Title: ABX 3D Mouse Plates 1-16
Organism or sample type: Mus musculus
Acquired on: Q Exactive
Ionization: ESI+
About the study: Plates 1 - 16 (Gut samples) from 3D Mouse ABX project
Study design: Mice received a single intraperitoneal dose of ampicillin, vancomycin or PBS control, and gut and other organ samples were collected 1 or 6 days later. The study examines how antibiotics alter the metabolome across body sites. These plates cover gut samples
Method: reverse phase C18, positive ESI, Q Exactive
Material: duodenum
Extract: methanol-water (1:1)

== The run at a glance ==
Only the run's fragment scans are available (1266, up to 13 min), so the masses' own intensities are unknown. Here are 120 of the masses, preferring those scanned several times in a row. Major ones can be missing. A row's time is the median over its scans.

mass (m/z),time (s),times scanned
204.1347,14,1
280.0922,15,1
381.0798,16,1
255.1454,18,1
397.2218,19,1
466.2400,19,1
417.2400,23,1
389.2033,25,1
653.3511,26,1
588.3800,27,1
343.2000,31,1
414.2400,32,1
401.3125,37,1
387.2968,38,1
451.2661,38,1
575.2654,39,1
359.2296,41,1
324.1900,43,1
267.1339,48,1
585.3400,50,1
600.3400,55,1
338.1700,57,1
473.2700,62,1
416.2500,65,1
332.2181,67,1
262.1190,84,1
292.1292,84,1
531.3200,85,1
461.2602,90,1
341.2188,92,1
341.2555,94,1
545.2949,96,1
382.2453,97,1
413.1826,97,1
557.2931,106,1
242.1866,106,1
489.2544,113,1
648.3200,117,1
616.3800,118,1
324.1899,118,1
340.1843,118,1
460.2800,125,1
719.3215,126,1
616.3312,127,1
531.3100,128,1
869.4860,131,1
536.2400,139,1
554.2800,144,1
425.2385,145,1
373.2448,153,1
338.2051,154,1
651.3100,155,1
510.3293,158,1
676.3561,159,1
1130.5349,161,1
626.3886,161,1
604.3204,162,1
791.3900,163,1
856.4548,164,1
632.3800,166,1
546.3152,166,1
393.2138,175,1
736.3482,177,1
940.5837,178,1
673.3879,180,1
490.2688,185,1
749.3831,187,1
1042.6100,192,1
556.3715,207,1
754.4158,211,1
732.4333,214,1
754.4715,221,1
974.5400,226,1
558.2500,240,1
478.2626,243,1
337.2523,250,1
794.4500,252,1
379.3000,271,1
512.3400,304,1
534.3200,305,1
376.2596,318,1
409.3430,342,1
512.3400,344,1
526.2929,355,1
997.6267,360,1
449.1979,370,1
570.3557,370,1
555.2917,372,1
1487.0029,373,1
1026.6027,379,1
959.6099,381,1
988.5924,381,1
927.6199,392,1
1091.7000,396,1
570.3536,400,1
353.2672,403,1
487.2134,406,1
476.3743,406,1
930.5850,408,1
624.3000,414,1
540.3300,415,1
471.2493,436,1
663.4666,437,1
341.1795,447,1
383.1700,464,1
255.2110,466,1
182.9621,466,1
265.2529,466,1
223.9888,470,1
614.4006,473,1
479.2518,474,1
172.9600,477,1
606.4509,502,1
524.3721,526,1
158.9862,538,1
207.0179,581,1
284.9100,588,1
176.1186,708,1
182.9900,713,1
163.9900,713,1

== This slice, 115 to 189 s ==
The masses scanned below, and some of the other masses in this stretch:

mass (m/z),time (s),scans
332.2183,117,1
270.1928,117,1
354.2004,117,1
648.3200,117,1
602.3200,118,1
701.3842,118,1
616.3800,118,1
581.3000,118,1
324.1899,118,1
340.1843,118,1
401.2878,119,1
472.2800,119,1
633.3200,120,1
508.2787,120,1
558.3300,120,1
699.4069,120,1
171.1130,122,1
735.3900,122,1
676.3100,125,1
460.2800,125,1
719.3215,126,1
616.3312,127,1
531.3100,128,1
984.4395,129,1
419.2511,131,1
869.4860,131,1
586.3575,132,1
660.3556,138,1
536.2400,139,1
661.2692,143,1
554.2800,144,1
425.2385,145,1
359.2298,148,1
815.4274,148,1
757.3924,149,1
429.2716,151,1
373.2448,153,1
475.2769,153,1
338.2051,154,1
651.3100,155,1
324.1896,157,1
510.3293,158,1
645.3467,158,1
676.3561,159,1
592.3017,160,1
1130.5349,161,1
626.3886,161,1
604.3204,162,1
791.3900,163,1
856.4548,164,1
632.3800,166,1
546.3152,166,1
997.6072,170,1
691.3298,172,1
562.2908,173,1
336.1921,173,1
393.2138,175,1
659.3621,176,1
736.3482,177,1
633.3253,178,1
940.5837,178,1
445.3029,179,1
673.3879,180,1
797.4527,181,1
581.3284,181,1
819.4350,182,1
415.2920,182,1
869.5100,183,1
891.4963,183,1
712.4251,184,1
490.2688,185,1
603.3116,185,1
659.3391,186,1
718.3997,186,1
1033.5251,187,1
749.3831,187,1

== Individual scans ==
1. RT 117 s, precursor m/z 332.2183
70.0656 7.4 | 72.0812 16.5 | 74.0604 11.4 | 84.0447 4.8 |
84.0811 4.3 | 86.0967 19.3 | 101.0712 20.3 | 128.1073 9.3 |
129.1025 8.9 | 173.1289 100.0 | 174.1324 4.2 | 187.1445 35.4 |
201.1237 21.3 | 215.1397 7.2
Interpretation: Ion C15H30N3O5+, likely [M+H]+ of C15H29N3O5; structure open. (p = 0.99).
Chance of each structure for C15H29N3O5 [M+H]+:
Thr-Val-Leu, CC(C)CC(NC(=O)C(NC(=O)C(N)C(C)O)C(C)C)C(=O)O 0.20
Thr-Val-Ile, CCC(C)C(NC(=O)C(NC(=O)C(N)C(C)O)C(C)C)C(=O)O 0.14
other 0.66

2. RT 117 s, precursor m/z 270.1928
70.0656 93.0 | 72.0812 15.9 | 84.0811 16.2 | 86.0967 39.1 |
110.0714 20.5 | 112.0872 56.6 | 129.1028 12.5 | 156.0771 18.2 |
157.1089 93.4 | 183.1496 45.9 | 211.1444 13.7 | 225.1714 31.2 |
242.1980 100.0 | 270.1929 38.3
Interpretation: Ion formula probably C12H24N5O2+. (p = 0.82)

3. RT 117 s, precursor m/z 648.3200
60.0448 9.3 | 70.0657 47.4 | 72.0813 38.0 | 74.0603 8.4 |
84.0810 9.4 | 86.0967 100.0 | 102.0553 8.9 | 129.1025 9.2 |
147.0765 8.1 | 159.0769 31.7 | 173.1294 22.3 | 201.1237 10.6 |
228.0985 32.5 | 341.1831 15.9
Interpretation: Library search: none. No formula scored well. Low-mass fragments fit 159.0769 C6H11N2O3+, 86.0967 C5H12N+, 84.0810 C5H10N+, 72.0813 C4H10N+, 70.0657 C4H8N+. Possible markers: 86.0967 (leucine or isoleucine immonium), 70.0657 (proline immonium).

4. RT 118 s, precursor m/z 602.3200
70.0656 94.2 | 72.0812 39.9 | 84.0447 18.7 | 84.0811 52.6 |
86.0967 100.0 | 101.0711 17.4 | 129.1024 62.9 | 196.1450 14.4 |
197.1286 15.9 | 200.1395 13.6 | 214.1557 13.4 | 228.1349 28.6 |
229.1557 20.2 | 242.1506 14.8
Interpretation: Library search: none. No formula scored well. Low-mass fragments fit 86.0967 C5H12N+, 84.0811 C5H10N+, 84.0447 C4H6NO+, 72.0812 C4H10N+, 70.0656 C4H8N+. Possible markers: 86.0967 (leucine or isoleucine immonium), 84.0811 (lysine or pipecolate immonium), 84.0447 (glutamate or glutamine fragment).

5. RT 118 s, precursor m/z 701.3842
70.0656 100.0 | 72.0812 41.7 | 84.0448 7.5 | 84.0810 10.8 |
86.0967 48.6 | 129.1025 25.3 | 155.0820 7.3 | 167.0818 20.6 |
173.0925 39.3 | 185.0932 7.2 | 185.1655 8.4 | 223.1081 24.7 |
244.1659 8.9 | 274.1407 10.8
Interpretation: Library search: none. No formula scored well. Low-mass fragments fit 173.0925 C7H13N2O3+, 167.0818 C8H11N2O2+, 86.0967 C5H12N+, 72.0812 C4H10N+, 70.0656 C4H8N+. Possible markers: 86.0967 (leucine or isoleucine immonium), 70.0656 (proline immonium).

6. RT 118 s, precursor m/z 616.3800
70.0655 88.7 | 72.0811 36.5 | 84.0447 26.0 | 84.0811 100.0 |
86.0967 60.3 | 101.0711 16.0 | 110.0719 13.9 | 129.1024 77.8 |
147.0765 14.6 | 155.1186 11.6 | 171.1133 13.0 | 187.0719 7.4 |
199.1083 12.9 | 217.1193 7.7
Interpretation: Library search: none. Candidate ion formulas, none certain: C30H54N3O10+ 0.30. Low-mass fragments fit 86.0967 C5H12N+, 84.0811 C5H10N+, 84.0447 C4H6NO+, 72.0811 C4H10N+, 70.0655 C4H8N+. Possible markers: 86.0967 (leucine or isoleucine immonium), 84.0811 (lysine or pipecolate immonium), 84.0447 (glutamate or glutamine fragment).

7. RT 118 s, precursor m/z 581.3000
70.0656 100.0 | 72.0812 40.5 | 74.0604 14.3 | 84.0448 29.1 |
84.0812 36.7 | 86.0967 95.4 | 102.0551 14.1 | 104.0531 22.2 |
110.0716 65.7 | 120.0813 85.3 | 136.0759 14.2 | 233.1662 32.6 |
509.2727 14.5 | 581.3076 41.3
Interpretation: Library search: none. No formula scored well. Low-mass fragments fit 120.0813 C8H10N+, 110.0716 C5H8N3+, 86.0967 C5H12N+, 72.0812 C4H10N+, 70.0656 C4H8N+. Possible markers: 120.0813 (phenylalanine immonium), 110.0716 (histidine immonium), 86.0967 (leucine or isoleucine immonium).

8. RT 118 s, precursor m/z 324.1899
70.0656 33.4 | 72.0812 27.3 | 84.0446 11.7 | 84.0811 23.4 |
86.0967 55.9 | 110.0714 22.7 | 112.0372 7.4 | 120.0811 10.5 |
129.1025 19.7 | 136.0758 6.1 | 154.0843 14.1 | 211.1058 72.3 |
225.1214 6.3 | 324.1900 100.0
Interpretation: Ion C14H27N3NaO4+, likely [M+Na]+ of C14H27N3O4; structure open. (p = 0.80)

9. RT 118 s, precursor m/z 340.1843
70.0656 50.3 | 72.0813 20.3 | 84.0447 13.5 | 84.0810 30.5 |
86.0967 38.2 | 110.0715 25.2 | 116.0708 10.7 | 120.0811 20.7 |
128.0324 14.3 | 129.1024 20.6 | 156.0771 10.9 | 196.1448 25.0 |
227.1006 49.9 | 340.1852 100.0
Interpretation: Ion C14H27N3NaO5+, likely [M+Na]+ of C14H27N3O5; structure open. (p = 0.74)

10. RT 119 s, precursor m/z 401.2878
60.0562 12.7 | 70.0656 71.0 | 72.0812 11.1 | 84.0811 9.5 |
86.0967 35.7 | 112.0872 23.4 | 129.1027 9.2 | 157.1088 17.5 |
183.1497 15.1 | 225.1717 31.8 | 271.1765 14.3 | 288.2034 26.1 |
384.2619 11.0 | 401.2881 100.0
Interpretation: [M+H]+ of C18H36N6O4; a weak lead is Arg-Ile-Ile, CCC(C)C(NC(=O)C(NC(=O)C(N)CCCN=C(N)N)C(C)CC)C(=O)O or something close to it. (p = 0.52). Class: Polypeptides.
Chance of each structure for C18H36N6O4 [M+H]+:
Arg-Ile-Ile, CCC(C)C(NC(=O)C(NC(=O)C(N)CCCN=C(N)N)C(C)CC)C(=O)O 0.10
Arg-Leu-Leu, CC(C)CC(NC(=O)C(CC(C)C)NC(=O)C(N)CCCN=C(N)N)C(=O)O 0.05
Arg-Leu-Ile, CCC(C)C(NC(=O)C(CC(C)C)NC(=O)C(N)CCCN=C(N)N)C(=O)O 0.04
other 0.81

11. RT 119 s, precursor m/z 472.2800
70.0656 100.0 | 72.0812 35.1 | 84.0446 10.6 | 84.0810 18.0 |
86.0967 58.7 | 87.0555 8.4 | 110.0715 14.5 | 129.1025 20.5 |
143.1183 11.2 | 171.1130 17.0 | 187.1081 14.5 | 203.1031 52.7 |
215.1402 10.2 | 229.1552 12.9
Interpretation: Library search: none. No formula scored well. Low-mass fragments fit 171.1130 C8H15N2O2+, 86.0967 C5H12N+, 84.0810 C5H10N+, 72.0812 C4H10N+, 70.0656 C4H8N+. Possible markers: 86.0967 (leucine or isoleucine immonium), 84.0810 (lysine or pipecolate immonium), 70.0656 (proline immonium).

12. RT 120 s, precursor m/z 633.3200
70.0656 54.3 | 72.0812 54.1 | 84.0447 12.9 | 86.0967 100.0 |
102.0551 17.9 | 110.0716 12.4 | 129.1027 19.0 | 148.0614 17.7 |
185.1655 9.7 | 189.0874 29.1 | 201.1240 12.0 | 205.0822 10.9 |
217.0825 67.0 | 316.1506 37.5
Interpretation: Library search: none. No formula scored well. Low-mass fragments fit 102.0551 C4H8NO2+, 86.0967 C5H12N+, 84.0447 C4H6NO+, 72.0812 C4H10N+, 70.0656 C4H8N+. Possible markers: 86.0967 (leucine or isoleucine immonium), 70.0656 (proline immonium).

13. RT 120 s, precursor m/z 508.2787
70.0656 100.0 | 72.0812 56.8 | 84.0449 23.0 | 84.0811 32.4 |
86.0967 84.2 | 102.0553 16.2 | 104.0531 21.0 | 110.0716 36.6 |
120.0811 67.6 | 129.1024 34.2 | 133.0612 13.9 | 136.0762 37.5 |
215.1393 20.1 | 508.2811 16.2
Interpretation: Ion formula probably C24H38N5O7+. This ion alone may not settle the call. (p = 0.76)

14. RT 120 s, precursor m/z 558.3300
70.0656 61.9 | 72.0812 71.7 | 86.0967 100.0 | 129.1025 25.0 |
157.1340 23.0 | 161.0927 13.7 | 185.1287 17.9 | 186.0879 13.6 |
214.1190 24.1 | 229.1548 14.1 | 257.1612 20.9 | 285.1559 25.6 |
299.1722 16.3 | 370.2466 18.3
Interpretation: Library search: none. No formula scored well. Low-mass fragments fit 161.0927 C6H13N2O3+, 157.1340 C8H17N2O+, 86.0967 C5H12N+, 72.0812 C4H10N+, 70.0656 C4H8N+. Possible markers: 86.0967 (leucine or isoleucine immonium), 70.0656 (proline immonium).

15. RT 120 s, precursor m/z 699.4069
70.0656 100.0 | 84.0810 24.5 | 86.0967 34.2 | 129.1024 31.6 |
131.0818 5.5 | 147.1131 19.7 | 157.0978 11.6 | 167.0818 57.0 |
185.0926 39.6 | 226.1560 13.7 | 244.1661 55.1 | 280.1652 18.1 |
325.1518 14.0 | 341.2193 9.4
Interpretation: Ion formula probably C31H55N8O10+. (p = 0.72)

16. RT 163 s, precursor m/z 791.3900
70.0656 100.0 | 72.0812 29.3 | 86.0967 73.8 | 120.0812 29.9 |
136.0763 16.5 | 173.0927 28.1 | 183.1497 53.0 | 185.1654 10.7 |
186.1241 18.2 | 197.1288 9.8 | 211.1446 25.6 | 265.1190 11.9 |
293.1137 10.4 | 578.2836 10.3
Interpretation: Ion C36H55N8O12+, likely [M+H]+ of C36H54N8O12; structure open. (p = 0.80)

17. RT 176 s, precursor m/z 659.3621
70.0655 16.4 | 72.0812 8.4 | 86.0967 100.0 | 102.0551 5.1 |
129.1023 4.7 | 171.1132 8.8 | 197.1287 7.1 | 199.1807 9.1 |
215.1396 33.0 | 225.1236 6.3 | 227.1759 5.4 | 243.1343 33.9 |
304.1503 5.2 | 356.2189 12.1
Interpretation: Ion C29H51N6O11+, likely [M+H]+ of C29H50N6O11; structure open. (p = 0.98)

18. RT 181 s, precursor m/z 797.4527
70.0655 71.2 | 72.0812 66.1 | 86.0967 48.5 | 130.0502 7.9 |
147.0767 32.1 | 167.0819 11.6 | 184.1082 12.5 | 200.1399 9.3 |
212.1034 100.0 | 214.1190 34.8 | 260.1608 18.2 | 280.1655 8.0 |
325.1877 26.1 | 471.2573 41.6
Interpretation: Ion C35H61N10O11+, likely [M+H]+ of C35H60N10O11; structure open. (p = 0.77)

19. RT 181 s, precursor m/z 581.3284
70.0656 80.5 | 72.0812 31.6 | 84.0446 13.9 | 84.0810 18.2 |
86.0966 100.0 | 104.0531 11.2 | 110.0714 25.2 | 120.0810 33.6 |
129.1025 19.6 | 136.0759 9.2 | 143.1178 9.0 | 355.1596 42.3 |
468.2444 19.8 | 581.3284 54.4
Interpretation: Ion C25H46N6NaO8+, likely [M+Na]+ of C25H46N6O8; structure open. This ion alone may not settle the call. (p = 0.74)

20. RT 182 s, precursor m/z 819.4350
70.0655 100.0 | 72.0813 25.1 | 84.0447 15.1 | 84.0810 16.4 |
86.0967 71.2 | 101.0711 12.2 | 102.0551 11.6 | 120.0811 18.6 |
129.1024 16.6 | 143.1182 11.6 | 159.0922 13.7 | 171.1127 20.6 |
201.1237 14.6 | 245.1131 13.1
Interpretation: Elutes with scan 18, and together they fit one molecule, C35H60N10O11, as [M+H]+ there and [M+Na]+ here. So this ion is probably C35H60N10NaO11+.

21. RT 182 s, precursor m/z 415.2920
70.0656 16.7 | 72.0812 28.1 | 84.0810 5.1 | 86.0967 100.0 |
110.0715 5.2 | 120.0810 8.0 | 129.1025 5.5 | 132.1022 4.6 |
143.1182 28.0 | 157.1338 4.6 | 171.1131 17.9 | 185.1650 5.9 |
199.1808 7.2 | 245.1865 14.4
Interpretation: [M+H]+ of C20H38N4O5; a weak lead is CC(C)CC(NC(=O)C(CC(C)C)NC(=O)C(NC(=O)C(C)N)C(C)C)C(=O)O or something close to it. (p = 0.51)

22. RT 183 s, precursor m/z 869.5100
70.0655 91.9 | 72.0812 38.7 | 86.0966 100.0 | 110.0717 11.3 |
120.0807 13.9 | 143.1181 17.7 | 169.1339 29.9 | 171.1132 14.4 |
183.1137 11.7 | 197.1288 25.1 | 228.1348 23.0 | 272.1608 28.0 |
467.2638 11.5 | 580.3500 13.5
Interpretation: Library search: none. No formula scored well. Low-mass fragments fit 169.1339 C9H17N2O+, 143.1181 C7H15N2O+, 86.0966 C5H12N+, 72.0812 C4H10N+, 70.0655 C4H8N+. Possible markers: 86.0966 (leucine or isoleucine immonium), 70.0655 (proline immonium).

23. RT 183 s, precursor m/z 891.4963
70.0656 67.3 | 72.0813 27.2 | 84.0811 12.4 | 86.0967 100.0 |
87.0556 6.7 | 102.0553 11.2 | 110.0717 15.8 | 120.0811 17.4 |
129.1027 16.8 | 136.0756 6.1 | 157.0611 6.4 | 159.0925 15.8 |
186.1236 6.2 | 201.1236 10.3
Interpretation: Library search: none. No formula scored well. Low-mass fragments fit 120.0811 C8H10N+, 110.0717 C5H8N3+, 86.0967 C5H12N+, 72.0813 C4H10N+, 70.0656 C4H8N+. Possible markers: 120.0811 (phenylalanine immonium), 110.0717 (histidine immonium), 86.0967 (leucine or isoleucine immonium).

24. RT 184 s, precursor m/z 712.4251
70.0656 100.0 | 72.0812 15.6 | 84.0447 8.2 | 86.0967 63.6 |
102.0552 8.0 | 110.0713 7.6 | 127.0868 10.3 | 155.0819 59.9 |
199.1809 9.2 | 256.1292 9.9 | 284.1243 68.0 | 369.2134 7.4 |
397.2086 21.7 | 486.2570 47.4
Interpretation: Ion C33H58N7O10+, likely [M+H]+ of C33H57N7O10; structure open. (p = 0.86)

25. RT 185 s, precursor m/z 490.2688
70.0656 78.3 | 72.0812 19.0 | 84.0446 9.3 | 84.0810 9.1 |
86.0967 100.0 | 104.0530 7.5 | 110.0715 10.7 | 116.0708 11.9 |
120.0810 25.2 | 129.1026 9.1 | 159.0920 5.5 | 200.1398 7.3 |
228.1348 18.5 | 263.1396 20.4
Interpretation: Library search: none. No formula scored well. Low-mass fragments fit 120.0810 C8H10N+, 116.0708 C5H10NO2+, 86.0967 C5H12N+, 72.0812 C4H10N+, 70.0656 C4H8N+. Possible markers: 120.0810 (phenylalanine immonium), 86.0967 (leucine or isoleucine immonium), 70.0656 (proline immonium).

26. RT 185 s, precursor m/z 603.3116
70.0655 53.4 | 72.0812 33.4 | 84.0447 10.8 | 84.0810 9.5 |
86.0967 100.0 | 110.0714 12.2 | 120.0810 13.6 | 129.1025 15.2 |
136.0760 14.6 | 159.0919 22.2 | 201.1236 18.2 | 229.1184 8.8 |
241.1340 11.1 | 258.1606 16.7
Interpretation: Appears at about the same time as scan 19, and together they fit one molecule, C25H46N6O8, as [M+Na]+ there and [M+2Na-H]+ here. Without that clue: Ion formula probably C29H43N6O8+. This scan alone may not settle the call. (p = 0.70)

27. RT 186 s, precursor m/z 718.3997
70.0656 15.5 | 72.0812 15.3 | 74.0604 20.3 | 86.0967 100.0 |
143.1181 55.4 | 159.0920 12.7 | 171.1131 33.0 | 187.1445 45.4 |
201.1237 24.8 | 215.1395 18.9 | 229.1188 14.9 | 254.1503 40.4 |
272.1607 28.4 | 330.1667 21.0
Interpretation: Ion formula probably C31H56N7O12+. (p = 0.58)

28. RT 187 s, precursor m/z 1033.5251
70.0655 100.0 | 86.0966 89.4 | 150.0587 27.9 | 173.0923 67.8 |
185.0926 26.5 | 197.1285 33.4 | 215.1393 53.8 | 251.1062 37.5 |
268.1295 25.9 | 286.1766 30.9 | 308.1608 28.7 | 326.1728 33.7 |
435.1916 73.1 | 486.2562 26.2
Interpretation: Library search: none. No formula scored well. Low-mass fragments fit 173.0923 C7H13N2O3+, 86.0966 C5H12N+, 70.0655 C4H8N+. Possible markers: 86.0966 (leucine or isoleucine immonium), 70.0655 (proline immonium).

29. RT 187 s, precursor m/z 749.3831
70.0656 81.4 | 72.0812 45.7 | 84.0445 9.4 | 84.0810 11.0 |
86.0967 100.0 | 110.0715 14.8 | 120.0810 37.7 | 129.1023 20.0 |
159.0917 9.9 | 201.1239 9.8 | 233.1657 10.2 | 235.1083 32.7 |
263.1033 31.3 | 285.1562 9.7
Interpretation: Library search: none. Candidate ion formulas, none certain: C33H57N4O15+ 0.37. Low-mass fragments fit 120.0810 C8H10N+, 110.0715 C5H8N3+, 86.0967 C5H12N+, 72.0812 C4H10N+, 70.0656 C4H8N+. Possible markers: 120.0810 (phenylalanine immonium), 86.0967 (leucine or isoleucine immonium), 70.0656 (proline immonium).

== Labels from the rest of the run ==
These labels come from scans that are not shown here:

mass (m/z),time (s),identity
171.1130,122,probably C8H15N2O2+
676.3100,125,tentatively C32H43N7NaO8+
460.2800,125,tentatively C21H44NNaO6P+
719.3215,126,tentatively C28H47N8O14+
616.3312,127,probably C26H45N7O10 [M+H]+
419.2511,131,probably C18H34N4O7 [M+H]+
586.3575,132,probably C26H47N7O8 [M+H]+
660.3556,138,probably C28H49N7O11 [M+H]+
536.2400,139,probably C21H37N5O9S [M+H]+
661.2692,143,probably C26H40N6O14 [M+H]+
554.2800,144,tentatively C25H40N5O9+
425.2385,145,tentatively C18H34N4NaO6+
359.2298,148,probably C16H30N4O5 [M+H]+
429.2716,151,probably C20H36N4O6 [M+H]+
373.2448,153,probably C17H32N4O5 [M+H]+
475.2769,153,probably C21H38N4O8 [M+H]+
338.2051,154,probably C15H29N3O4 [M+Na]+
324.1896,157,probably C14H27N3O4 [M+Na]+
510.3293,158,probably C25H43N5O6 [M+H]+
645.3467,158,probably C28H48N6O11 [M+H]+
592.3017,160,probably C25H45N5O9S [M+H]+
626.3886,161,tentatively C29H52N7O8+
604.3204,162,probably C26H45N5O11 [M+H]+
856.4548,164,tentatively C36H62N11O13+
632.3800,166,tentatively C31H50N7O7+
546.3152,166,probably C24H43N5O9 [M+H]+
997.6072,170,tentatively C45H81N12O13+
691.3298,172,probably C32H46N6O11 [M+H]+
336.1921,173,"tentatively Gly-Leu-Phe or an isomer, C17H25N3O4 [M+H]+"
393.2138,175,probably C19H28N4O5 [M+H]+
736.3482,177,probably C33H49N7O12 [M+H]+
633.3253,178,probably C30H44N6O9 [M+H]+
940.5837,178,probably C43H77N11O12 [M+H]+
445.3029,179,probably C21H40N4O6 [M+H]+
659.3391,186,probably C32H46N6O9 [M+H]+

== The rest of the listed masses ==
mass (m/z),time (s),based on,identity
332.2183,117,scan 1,probably C15H29N3O5 [M+H]+
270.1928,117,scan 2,tentatively C12H24N5O2+
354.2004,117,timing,probably [M+Na]+ of the molecule that gives 332.2183 (C15H29N3O5)
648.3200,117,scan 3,unassigned
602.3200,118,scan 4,unassigned
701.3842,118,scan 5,unassigned
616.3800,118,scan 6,unassigned
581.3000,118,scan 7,unassigned
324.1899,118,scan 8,probably C14H27N3O4 [M+Na]+
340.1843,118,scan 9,probably C14H27N3O5 [M+Na]+
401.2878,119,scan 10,"tentatively Arg-Ile-Ile or an isomer, C18H36N6O4 [M+H]+"
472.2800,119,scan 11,unassigned
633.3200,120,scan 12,unassigned
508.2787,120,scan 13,tentatively C24H38N5O7+
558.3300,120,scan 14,unassigned
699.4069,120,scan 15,tentatively C31H55N8O10+
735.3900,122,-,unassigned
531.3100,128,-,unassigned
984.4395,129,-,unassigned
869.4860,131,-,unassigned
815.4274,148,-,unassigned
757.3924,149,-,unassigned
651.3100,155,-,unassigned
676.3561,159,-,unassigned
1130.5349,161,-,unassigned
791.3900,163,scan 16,probably C36H54N8O12 [M+H]+
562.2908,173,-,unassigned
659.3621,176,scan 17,probably C29H50N6O11 [M+H]+
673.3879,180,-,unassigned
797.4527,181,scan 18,probably C35H60N10O11 [M+H]+
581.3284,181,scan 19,probably C25H46N6O8 [M+Na]+
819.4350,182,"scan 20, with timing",probably [M+Na]+ of the molecule that gives 797.4527 (C35H60N10O11)
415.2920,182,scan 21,"tentatively CC(C)CC(NC(=O)C(CC(C)C)NC(=O)C(NC(=O)C(C)N)C(C)C)C(=O)O or an isomer, C20H38N4O5 [M+H]+"
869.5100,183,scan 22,unassigned
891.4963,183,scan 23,unassigned
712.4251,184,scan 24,probably C33H57N7O10 [M+H]+
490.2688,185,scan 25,unassigned
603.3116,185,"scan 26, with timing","tentatively C29H43N6O8+, though it may just be [M+2Na-H]+ of the molecule that gives 581.3284 (C25H46N6O8)"
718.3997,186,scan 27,tentatively C31H56N7O12+
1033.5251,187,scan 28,unassigned
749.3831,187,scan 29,unassigned

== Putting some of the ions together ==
- At 117 s, 2 masses probably come from one molecule, C15H29N3O5: 332.2183 [M+H]+ and 354.2004 [M+Na]+.
- At 181 s, 2 masses probably come from one molecule, C35H60N10O11: 797.4527 [M+H]+ and 819.4350 [M+Na]+.